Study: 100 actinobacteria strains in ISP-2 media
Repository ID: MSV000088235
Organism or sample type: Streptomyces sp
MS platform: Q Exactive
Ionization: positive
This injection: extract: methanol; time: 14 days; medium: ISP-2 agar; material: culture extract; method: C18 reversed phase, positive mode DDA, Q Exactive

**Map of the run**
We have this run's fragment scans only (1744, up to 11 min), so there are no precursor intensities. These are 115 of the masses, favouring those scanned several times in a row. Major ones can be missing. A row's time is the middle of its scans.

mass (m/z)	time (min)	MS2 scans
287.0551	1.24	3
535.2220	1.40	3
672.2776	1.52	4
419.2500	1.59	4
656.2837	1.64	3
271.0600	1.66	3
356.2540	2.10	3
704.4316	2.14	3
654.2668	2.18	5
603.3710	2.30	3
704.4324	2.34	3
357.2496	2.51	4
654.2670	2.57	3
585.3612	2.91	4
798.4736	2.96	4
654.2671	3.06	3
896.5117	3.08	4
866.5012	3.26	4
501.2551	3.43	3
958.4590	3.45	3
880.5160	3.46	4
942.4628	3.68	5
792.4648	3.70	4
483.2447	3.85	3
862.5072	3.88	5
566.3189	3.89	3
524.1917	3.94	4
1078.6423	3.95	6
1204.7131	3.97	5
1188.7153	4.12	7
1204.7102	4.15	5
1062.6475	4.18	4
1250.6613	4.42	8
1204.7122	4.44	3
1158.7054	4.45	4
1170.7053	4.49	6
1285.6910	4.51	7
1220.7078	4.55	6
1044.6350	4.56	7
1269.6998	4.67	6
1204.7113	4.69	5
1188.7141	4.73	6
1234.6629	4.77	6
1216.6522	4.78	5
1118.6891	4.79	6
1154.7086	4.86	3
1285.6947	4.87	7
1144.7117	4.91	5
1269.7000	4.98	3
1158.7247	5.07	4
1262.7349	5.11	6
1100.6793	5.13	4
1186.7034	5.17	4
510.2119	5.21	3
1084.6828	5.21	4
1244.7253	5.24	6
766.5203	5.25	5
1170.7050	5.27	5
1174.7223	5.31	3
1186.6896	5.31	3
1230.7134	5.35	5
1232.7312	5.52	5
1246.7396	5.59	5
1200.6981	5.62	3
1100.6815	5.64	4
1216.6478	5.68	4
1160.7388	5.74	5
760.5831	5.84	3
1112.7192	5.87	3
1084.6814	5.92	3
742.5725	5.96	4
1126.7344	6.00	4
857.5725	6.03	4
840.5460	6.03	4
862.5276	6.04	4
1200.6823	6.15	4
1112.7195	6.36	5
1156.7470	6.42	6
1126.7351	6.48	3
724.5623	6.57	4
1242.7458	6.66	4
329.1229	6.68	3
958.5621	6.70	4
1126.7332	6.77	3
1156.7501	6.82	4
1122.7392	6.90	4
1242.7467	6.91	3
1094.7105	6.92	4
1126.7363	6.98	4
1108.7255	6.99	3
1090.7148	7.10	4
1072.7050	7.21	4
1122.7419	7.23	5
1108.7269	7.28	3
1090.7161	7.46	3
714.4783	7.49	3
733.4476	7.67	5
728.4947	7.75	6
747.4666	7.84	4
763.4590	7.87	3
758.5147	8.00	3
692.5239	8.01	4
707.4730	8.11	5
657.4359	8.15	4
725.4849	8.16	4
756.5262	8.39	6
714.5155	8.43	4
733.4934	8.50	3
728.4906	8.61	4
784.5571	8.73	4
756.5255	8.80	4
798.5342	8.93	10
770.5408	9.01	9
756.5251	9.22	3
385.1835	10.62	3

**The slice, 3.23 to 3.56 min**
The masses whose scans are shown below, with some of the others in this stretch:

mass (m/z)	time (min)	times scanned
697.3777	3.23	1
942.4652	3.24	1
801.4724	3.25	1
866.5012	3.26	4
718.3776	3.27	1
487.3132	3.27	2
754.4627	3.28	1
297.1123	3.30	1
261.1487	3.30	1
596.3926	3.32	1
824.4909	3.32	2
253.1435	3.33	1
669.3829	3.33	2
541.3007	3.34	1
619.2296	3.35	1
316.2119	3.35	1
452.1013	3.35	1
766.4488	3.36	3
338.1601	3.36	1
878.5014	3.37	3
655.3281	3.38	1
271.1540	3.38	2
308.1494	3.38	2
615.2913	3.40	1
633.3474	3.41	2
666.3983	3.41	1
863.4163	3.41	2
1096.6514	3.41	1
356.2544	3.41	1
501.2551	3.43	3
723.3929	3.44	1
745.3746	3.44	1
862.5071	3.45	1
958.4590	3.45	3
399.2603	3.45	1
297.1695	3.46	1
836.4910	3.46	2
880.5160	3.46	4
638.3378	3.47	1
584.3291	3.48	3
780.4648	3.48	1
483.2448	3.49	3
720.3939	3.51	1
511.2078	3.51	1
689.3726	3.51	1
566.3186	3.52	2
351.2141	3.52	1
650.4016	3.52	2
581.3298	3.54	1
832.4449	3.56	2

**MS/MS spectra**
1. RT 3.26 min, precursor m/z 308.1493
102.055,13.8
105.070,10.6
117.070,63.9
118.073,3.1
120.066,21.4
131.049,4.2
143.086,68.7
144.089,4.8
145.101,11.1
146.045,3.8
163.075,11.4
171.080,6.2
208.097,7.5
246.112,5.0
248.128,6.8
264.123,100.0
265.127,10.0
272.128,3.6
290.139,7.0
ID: Likely formula C16H21NO5 ([M+H]+, ion C16H22NO5+). Estimated probability 0.82. Class: Carboxylic acids and derivatives.
Assigned peaks: 102.055: C4H8NO2+ | 105.070: C8H9+ | 117.070: C9H9+ loss of C7H13NO5 | 120.066: C4H10NO3+ loss of C12H12O2 | 131.049: C9H7O+ loss of C7H15NO4 | 143.086: C11H11+ loss of C5H11NO5 | 145.101: C11H13+ loss of C5H9NO5 | 163.075: C10H11O2+ loss of C6H11NO3 | 171.080: C12H11O+ loss of C4H11NO4 | 208.097: C11H14NO3+ loss of C5H8O2 | 246.112: C14H16NO3+ loss of C2H6O2 | 248.128: C14H18NO3+ loss of C2H4O2 | 264.123: C14H18NO4+ loss of C2H4O | 290.139: C16H20NO4+ loss of H2O

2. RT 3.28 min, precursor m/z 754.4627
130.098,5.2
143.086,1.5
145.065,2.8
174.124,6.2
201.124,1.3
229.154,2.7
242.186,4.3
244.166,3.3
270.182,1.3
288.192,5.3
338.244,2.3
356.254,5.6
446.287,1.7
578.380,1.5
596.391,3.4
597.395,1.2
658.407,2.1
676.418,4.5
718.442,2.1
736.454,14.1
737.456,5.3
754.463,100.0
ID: Neutral losses: H2O to 736.454, 2 H2O to 718.442, C6H6 to 676.418. By mass alone: 174.124 C7H16N3O2+, 143.086 C11H11+, 130.098 C5H12N3O+. Candidate ion formulas, none certain: C42H64N3O9+, score 0.49.

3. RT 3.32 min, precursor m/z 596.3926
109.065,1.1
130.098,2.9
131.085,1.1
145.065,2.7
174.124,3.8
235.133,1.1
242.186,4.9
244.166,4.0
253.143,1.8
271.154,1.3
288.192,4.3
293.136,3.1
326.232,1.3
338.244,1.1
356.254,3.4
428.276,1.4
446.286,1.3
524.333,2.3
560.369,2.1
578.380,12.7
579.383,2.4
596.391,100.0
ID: By mass alone: 174.124 C7H16N3O2+, 131.085 C10H11+, 130.098 C5H12N3O+, 109.065 C7H9O+. Candidate ion formulas, none certain: C31H54N3O8+, score 0.48.

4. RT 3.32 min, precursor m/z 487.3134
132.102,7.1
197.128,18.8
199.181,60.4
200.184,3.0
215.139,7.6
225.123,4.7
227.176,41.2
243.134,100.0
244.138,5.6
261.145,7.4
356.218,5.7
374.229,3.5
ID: Likely formula C23H42N4O7 ([M+H]+, ion C23H43N4O7+). Estimated probability 0.96.
Assigned peaks: 132.102: C6H14NO2+ | 197.128: C10H17N2O2+ | 199.181: C11H23N2O+ | 215.139: C10H19N2O3+ | 225.123: C11H17N2O3+ | 227.176: C12H23N2O2+ | 243.134: C11H19N2O4+ | 261.145: C11H21N2O5+ | 356.218: C17H30N3O5+ loss of C6H13NO2

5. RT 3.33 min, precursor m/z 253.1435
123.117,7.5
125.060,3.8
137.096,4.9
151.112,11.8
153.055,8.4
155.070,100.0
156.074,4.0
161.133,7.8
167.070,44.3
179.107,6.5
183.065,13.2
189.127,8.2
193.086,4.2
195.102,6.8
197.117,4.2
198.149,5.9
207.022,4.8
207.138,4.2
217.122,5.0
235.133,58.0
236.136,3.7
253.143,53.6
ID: The ion is C14H21O4+. Estimated probability 0.99.
Assigned peaks: 123.117: C9H15+ loss of C5H6O4 | 137.096: C9H13O+ loss of C5H8O3 | 151.112: C10H15O+ loss of C4H6O3 | 153.055: C8H9O3+ loss of C6H12O | 155.070: C8H11O3+ loss of C6H10O | 161.133: C12H17+ loss of C2H4O4 | 167.070: C9H11O3+ loss of C5H10O | 179.107: C11H15O2+ loss of C3H6O2 | 183.065: C9H11O4+ loss of C5H10 | 189.127: C13H17O+ loss of CH2O2 + H2O | 193.086: C11H13O3+ loss of C3H8O | 195.102: C11H15O3+ loss of C3H6O | 197.117: C11H17O3+ loss of C3H4O | 207.138: C13H19O2+ loss of CH2O2 | 217.122: C14H17O2+ loss of 2 H2O | 235.133: C14H19O3+ loss of H2O | 253.143: C14H21O4+ precursor

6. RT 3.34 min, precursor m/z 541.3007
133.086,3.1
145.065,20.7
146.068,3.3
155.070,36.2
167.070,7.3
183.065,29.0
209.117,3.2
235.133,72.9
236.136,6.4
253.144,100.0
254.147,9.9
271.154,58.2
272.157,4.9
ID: Tentative composition C28H45O10+. Estimated probability 0.60.
Assigned peaks: 145.065: C10H9O+ | 155.070: C8H11O3+ | 167.070: C9H11O3+ | 183.065: C9H11O4+ | 235.133: C14H19O3+ | 253.144: C14H21O4+ | 271.154: C14H23O5+

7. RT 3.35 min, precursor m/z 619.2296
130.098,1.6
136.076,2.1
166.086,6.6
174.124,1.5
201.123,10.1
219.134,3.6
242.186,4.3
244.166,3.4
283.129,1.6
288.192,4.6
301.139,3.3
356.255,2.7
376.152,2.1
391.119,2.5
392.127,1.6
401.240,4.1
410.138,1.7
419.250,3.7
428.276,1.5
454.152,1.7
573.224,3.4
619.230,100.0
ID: Neutral losses: CH2O2 to 573.224. By mass alone: 174.124 C7H16N3O2+, 136.076 C8H10NO+, 130.098 C5H12N3O+. Candidate ion formulas, none certain: C21H39N4O17+, score 0.20.

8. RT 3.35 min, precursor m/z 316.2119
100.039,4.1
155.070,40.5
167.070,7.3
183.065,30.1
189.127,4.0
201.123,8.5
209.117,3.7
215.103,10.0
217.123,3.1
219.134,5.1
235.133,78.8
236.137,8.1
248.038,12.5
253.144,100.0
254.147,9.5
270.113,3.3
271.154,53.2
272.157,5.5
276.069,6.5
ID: The ion is C16H30NO5+. Estimated probability 0.97.
Assigned peaks: 100.039: C4H6NO2+ | 155.070: C8H11O3+ loss of C8H19NO2 | 167.070: C9H11O3+ | 235.133: C14H19O3+ | 253.144: C14H21O4+ | 271.154: C14H23O5+ loss of C2H7N

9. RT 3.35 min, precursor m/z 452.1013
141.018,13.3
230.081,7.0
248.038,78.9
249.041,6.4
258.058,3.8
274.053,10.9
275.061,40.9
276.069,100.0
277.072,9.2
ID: Neutral losses: C6H8O6 to 276.069. By mass alone: 141.018 C6H5O4+.

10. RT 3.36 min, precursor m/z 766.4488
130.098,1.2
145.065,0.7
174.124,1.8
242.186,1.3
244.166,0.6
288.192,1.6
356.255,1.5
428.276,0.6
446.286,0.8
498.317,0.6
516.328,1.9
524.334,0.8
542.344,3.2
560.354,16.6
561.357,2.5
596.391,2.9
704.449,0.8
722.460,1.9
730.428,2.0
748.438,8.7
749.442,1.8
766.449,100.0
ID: Neutral losses: H2O to 748.438, 2 H2O to 730.428, CO2 to 722.460. By mass alone: 174.124 C7H16N3O2+, 130.098 C5H12N3O+.

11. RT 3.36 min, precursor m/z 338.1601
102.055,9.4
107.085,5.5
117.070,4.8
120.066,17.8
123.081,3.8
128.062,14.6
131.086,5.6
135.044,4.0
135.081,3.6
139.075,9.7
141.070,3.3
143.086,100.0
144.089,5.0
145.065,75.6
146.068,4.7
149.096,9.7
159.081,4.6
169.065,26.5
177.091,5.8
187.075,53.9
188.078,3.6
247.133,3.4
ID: Tentative composition C17H24NO6+. Estimated probability 0.54.
Assigned peaks: 107.085: C8H11+ | 117.070: C9H9+ | 128.062: C10H8+• | 131.086: C10H11+ | 135.044: C8H7O2+ | 139.075: C8H11O2+ loss of C9H13NO4 | 143.086: C11H11+ loss of C6H13NO6 | 145.065: C10H9O+ loss of C7H15NO5 | 149.096: C10H13O+ loss of C7H11NO5 | 159.081: C11H11O+ loss of C6H13NO5 | 169.065: C12H9O+ | 177.091: C11H13O2+ loss of C6H11NO4 | 187.075: C12H11O2+ loss of C5H13NO4
Chance of each structure for C17H20O6 [M+NH4]+: 0.29 Conchosin B, C=C1C(=O)OC2C1CCC(COC(C)=O)C1(O)C=CC(=O)C21C | 0.71 none of these

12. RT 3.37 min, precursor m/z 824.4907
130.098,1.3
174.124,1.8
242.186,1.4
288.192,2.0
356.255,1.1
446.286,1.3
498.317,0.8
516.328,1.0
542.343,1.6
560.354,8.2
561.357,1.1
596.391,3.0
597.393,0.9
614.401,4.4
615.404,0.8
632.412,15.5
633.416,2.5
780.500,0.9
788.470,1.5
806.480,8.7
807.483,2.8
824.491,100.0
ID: Neutral losses: H2O to 806.480. By mass alone: 174.124 C7H16N3O2+, 130.098 C5H12N3O+.

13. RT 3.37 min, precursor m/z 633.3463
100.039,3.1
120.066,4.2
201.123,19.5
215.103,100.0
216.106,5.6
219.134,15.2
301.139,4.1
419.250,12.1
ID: Likely formula C27H48N6O11 ([M+H]+, ion C27H49N6O11+). Estimated probability 0.97.
Assigned peaks: 120.066: C4H10NO3+ | 201.123: C9H17N2O3+ | 215.103: C9H15N2O4+ | 219.134: C9H19N2O4+ | 301.139: C13H21N2O6+ | 419.250: C18H35N4O7+
Chance of each structure for C27H48N6O11 [M+H]+: 0.14 O=C(O)CCC(=O)NCCCCCN(O)C(=O)CCC(=O)NCCCCCN(O)C(=O)CCC(=O)NCCCCC[N+](=O)[O-] (in silico) | 0.03 CC(=O)N(O)CCCNC(=O)CCC(=O)N(O)CCCCCNC(=O)CCC(=O)N(O)CCCCCNC(=O)CCC(=O)O (in silico) | 0.83 none of these

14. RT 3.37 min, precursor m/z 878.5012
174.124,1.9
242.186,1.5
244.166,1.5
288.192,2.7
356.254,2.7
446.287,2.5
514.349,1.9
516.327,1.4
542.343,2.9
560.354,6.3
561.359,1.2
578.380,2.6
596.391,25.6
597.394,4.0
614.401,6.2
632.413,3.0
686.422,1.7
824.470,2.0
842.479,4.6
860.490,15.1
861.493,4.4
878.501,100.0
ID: Tentative composition C48H73NNaO12+. Estimated probability 0.56.
Assigned peaks: 446.287: C24H41NNaO5+ | 514.349: C29H49NNaO5+ | 560.354: C30H51NNaO7+ | 578.380: C34H53NNaO5+ | 596.391: C34H55NNaO6+ | 614.401: C34H57NNaO7+ | 632.413: C34H59NNaO8+ | 860.490: C48H71NNaO11+ loss of H2O | 878.501: C48H73NNaO12+ precursor

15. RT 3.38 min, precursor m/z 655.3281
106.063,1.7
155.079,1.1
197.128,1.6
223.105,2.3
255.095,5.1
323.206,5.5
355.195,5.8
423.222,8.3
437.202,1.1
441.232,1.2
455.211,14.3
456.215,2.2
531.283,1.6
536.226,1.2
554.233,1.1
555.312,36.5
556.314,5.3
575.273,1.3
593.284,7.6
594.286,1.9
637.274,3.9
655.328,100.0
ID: Comes out with scan 13, and the two masses fit one molecule, C27H48N6O11, as [M+H]+ there and [M+Na]+ here. So this ion is probably C27H48N6NaO11+.
Assigned peaks: 106.063: C5H9NNa+ | 197.128: C10H17N2O2+ | 223.105: C9H16N2NaO3+ | 255.095: C9H16N2NaO5+ | 655.328: C27H48N6NaO11+ precursor

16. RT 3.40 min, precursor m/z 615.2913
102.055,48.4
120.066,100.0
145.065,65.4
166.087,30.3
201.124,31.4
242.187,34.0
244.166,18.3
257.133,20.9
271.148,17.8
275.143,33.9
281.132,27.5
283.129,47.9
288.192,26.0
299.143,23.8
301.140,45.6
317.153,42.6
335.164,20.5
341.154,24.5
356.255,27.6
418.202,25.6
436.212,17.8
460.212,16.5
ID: By mass alone: 166.087 C9H12NO2+, 120.066 C4H10NO3+, 102.055 C4H8NO2+. Candidate ion formulas, none certain: C32H43N2O10+, score 0.17.

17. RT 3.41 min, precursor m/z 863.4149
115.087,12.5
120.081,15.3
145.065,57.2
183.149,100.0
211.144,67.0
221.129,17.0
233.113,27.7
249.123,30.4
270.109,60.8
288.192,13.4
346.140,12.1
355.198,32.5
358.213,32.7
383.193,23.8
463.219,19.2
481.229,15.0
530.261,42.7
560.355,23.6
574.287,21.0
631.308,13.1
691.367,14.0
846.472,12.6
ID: Tentative composition C44H59N6O12+. Estimated probability 0.55.
Assigned peaks: 115.087: C5H11N2O+ | 120.081: C8H10N+ | 145.065: C10H9O+ | 183.149: C10H19N2O+ | 211.144: C11H19N2O2+ | 221.129: C12H17N2O2+ | 233.113: C9H17N2O5+ | 249.123: C13H17N2O3+ | 270.109: C11H16N3O5+ | 288.192: C13H26N3O4+ | 346.140: C17H20N3O5+ | 358.213: C20H28N3O3+ | 383.193: C17H27N4O6+ | 631.308: C30H43N6O9+

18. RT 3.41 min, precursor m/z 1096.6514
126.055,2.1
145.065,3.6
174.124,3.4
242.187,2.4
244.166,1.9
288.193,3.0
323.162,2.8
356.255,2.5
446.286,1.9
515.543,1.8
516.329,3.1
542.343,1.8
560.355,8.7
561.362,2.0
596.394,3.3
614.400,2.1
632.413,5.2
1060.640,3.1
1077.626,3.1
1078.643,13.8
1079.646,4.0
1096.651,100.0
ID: Neutral losses: H2O to 1078.643. By mass alone: 174.124 C7H16N3O2+, 126.055 C6H8NO2+.

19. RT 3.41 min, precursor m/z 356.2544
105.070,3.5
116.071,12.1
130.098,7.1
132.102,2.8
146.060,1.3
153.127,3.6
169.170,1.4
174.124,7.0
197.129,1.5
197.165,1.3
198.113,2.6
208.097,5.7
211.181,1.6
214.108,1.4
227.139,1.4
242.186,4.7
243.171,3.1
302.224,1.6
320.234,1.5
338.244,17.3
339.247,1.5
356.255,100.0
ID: The ion is C18H34N3O4+. Estimated probability 0.93.
Assigned peaks: 105.070: C8H9+ | 116.071: C5H10NO2+ | 130.098: C5H12N3O+ | 132.102: C6H14NO2+ | 146.060: C9H8NO+ | 153.127: C10H17O+ | 169.170: C10H21N2+ loss of C8H13NO4 | 174.124: C7H16N3O2+ loss of C11H18O2 | 197.129: C10H17N2O2+ loss of C8H17NO2 | 197.165: C11H21N2O+ loss of C7H13NO3 | 198.113: C10H16NO3+ loss of C8H18N2O | 211.181: C12H23N2O+ loss of C6H11NO3 | 214.108: C10H16NO4+ loss of C8H18N2 | 227.139: C11H19N2O3+ loss of C7H15NO | 242.186: C12H24N3O2+ loss of C6H10O2 | 243.171: C12H23N2O3+ loss of C6H11NO | 302.224: C18H28N3O+ loss of 3 H2O | 320.234: C18H30N3O2+ loss of 2 H2O | 338.244: C18H32N3O3+ loss of H2O | 356.255: C18H34N3O4+ precursor

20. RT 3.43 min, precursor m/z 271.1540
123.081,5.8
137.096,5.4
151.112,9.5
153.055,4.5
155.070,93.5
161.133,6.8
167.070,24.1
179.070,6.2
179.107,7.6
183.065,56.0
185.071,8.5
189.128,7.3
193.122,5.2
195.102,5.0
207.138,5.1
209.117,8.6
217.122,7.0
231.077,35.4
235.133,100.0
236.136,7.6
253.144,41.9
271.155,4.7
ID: The ion is C14H23O5+. Estimated probability 1.00. Class: Pyrans.
Assigned peaks: 123.081: C8H11O+ loss of C6H12O4 | 137.096: C9H13O+ loss of C5H10O4 | 151.112: C10H15O+ loss of C4H8O4 | 153.055: C8H9O3+ loss of C6H14O2 | 155.070: C8H11O3+ loss of C6H12O2 | 161.133: C12H17+ loss of C2H6O5 | 167.070: C9H11O3+ loss of C5H12O2 | 179.107: C11H15O2+ loss of C3H8O3 | 183.065: C9H11O4+ loss of C5H12O | 189.128: C13H17O+ | 193.122: C12H17O2+ loss of C2H6O3 | 195.102: C11H15O3+ loss of C3H8O2 | 207.138: C13H19O2+ loss of CH2O2 + H2O | 209.117: C12H17O3+ loss of C2H6O2 | 217.122: C14H17O2+ loss of 3 H2O | 235.133: C14H19O3+ loss of 2 H2O | 253.144: C14H21O4+ loss of H2O | 271.155: C14H23O5+ precursor

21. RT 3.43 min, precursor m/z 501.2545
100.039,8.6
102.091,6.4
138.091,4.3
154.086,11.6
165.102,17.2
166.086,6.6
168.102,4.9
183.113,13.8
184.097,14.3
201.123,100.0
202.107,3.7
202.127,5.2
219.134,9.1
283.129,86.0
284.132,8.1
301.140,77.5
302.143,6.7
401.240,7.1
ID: Likely formula C22H36N4O9 ([M+H]+, ion C22H37N4O9+). Estimated probability 0.89.
Assigned peaks: 100.039: C4H6NO2+ | 102.091: C5H12NO+ | 138.091: C8H12NO+ | 154.086: C8H12NO2+ | 165.102: C9H13N2O+ | 166.086: C9H12NO2+ | 168.102: C9H14NO2+ | 183.113: C9H15N2O2+ | 184.097: C9H14NO3+ | 201.123: C9H17N2O3+ | 219.134: C9H19N2O4+ | 283.129: C13H19N2O5+ | 301.140: C13H21N2O6+ | 401.240: C18H33N4O6+ loss of C4H4O3
Chance of each structure for C22H36N4O9 [M+H]+: 0.16 O=C1CCC(=O)OC(=O)CCC(=O)N(O)CCCCCNC(=O)CCC(=O)N(O)CCCCCN1 (in silico) | 0.84 none of these

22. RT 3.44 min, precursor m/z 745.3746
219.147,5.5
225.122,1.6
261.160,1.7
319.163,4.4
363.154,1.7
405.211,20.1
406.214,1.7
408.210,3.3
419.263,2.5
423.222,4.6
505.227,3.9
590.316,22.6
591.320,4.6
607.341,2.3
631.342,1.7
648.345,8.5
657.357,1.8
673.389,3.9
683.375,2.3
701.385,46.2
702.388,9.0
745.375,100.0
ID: Neutral losses: CO2 to 701.385. Candidate ion formulas, none certain: C35H57N2O15+, score 0.18.

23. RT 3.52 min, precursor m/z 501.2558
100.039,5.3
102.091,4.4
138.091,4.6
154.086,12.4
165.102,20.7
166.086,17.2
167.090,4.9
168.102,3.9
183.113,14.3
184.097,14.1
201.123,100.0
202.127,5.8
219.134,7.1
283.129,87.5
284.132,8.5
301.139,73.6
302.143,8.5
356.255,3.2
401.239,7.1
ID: Likely formula C22H36N4O9 ([M+H]+, ion C22H37N4O9+). Estimated probability 0.87.
Assigned peaks: 100.039: C4H6NO2+ | 102.091: C5H12NO+ | 138.091: C8H12NO+ | 154.086: C8H12NO2+ | 165.102: C9H13N2O+ | 166.086: C9H12NO2+ | 183.113: C9H15N2O2+ | 184.097: C9H14NO3+ | 201.123: C9H17N2O3+ | 219.134: C9H19N2O4+ | 283.129: C13H19N2O5+ | 301.139: C13H21N2O6+ | 401.239: C18H33N4O6+ loss of C4H4O3
Chance of each structure for C22H36N4O9 [M+H]+: 0.16 O=C1CCC(=O)OC(=O)CCC(=O)N(O)CCCCCNC(=O)CCC(=O)N(O)CCCCCN1 (in silico) | 0.84 none of these

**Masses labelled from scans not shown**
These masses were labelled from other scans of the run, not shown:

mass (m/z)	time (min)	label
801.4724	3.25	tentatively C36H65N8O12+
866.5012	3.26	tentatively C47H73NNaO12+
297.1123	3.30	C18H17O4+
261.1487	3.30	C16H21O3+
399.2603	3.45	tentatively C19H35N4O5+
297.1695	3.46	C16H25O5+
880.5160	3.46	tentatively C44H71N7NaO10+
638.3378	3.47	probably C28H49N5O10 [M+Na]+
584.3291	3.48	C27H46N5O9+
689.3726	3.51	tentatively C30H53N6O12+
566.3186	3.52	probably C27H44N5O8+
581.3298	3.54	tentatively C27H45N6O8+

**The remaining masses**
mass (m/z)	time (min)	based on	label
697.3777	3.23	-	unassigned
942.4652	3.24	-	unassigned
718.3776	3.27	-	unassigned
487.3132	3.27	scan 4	probably C23H42N4O7 [M+H]+
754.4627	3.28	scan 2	unassigned
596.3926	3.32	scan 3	unassigned
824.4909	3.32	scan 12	unassigned
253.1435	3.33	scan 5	C14H21O4+
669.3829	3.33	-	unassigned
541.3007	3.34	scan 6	tentatively C28H45O10+
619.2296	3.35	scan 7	unassigned
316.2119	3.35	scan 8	C16H30NO5+
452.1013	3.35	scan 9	unassigned
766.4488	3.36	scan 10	unassigned
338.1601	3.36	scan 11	tentatively C17H24NO6+
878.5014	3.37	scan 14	tentatively C48H73NNaO12+
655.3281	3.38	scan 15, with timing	probably [M+Na]+ of the molecule that gives 633.3474 (C27H48N6O11)
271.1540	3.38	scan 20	C14H23O5+
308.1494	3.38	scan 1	probably C16H21NO5 [M+H]+
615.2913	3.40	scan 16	unassigned
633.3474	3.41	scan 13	probably C27H48N6O11 [M+H]+
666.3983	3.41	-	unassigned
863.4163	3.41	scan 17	tentatively C44H59N6O12+
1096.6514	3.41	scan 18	unassigned
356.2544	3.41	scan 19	C18H34N3O4+
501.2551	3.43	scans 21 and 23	probably C22H36N4O9 [M+H]+
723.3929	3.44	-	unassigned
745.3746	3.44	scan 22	unassigned
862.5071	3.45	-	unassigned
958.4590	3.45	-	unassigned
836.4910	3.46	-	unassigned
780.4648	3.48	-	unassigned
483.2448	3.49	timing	probably [M+H-H2O]+ of the molecule that gives 501.2551 (C22H36N4O9)
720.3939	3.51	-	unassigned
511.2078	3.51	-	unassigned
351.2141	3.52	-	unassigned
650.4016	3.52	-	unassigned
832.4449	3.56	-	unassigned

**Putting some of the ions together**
- At 3.41 min, 2 masses probably come from one molecule, C27H48N6O11: 633.3474 [M+H]+ and 655.3281 [M+Na]+.
- At 3.43 min, 2 masses probably come from one molecule, C22H36N4O9: 501.2551 [M+H]+ and 483.2448 [M+H-H2O]+.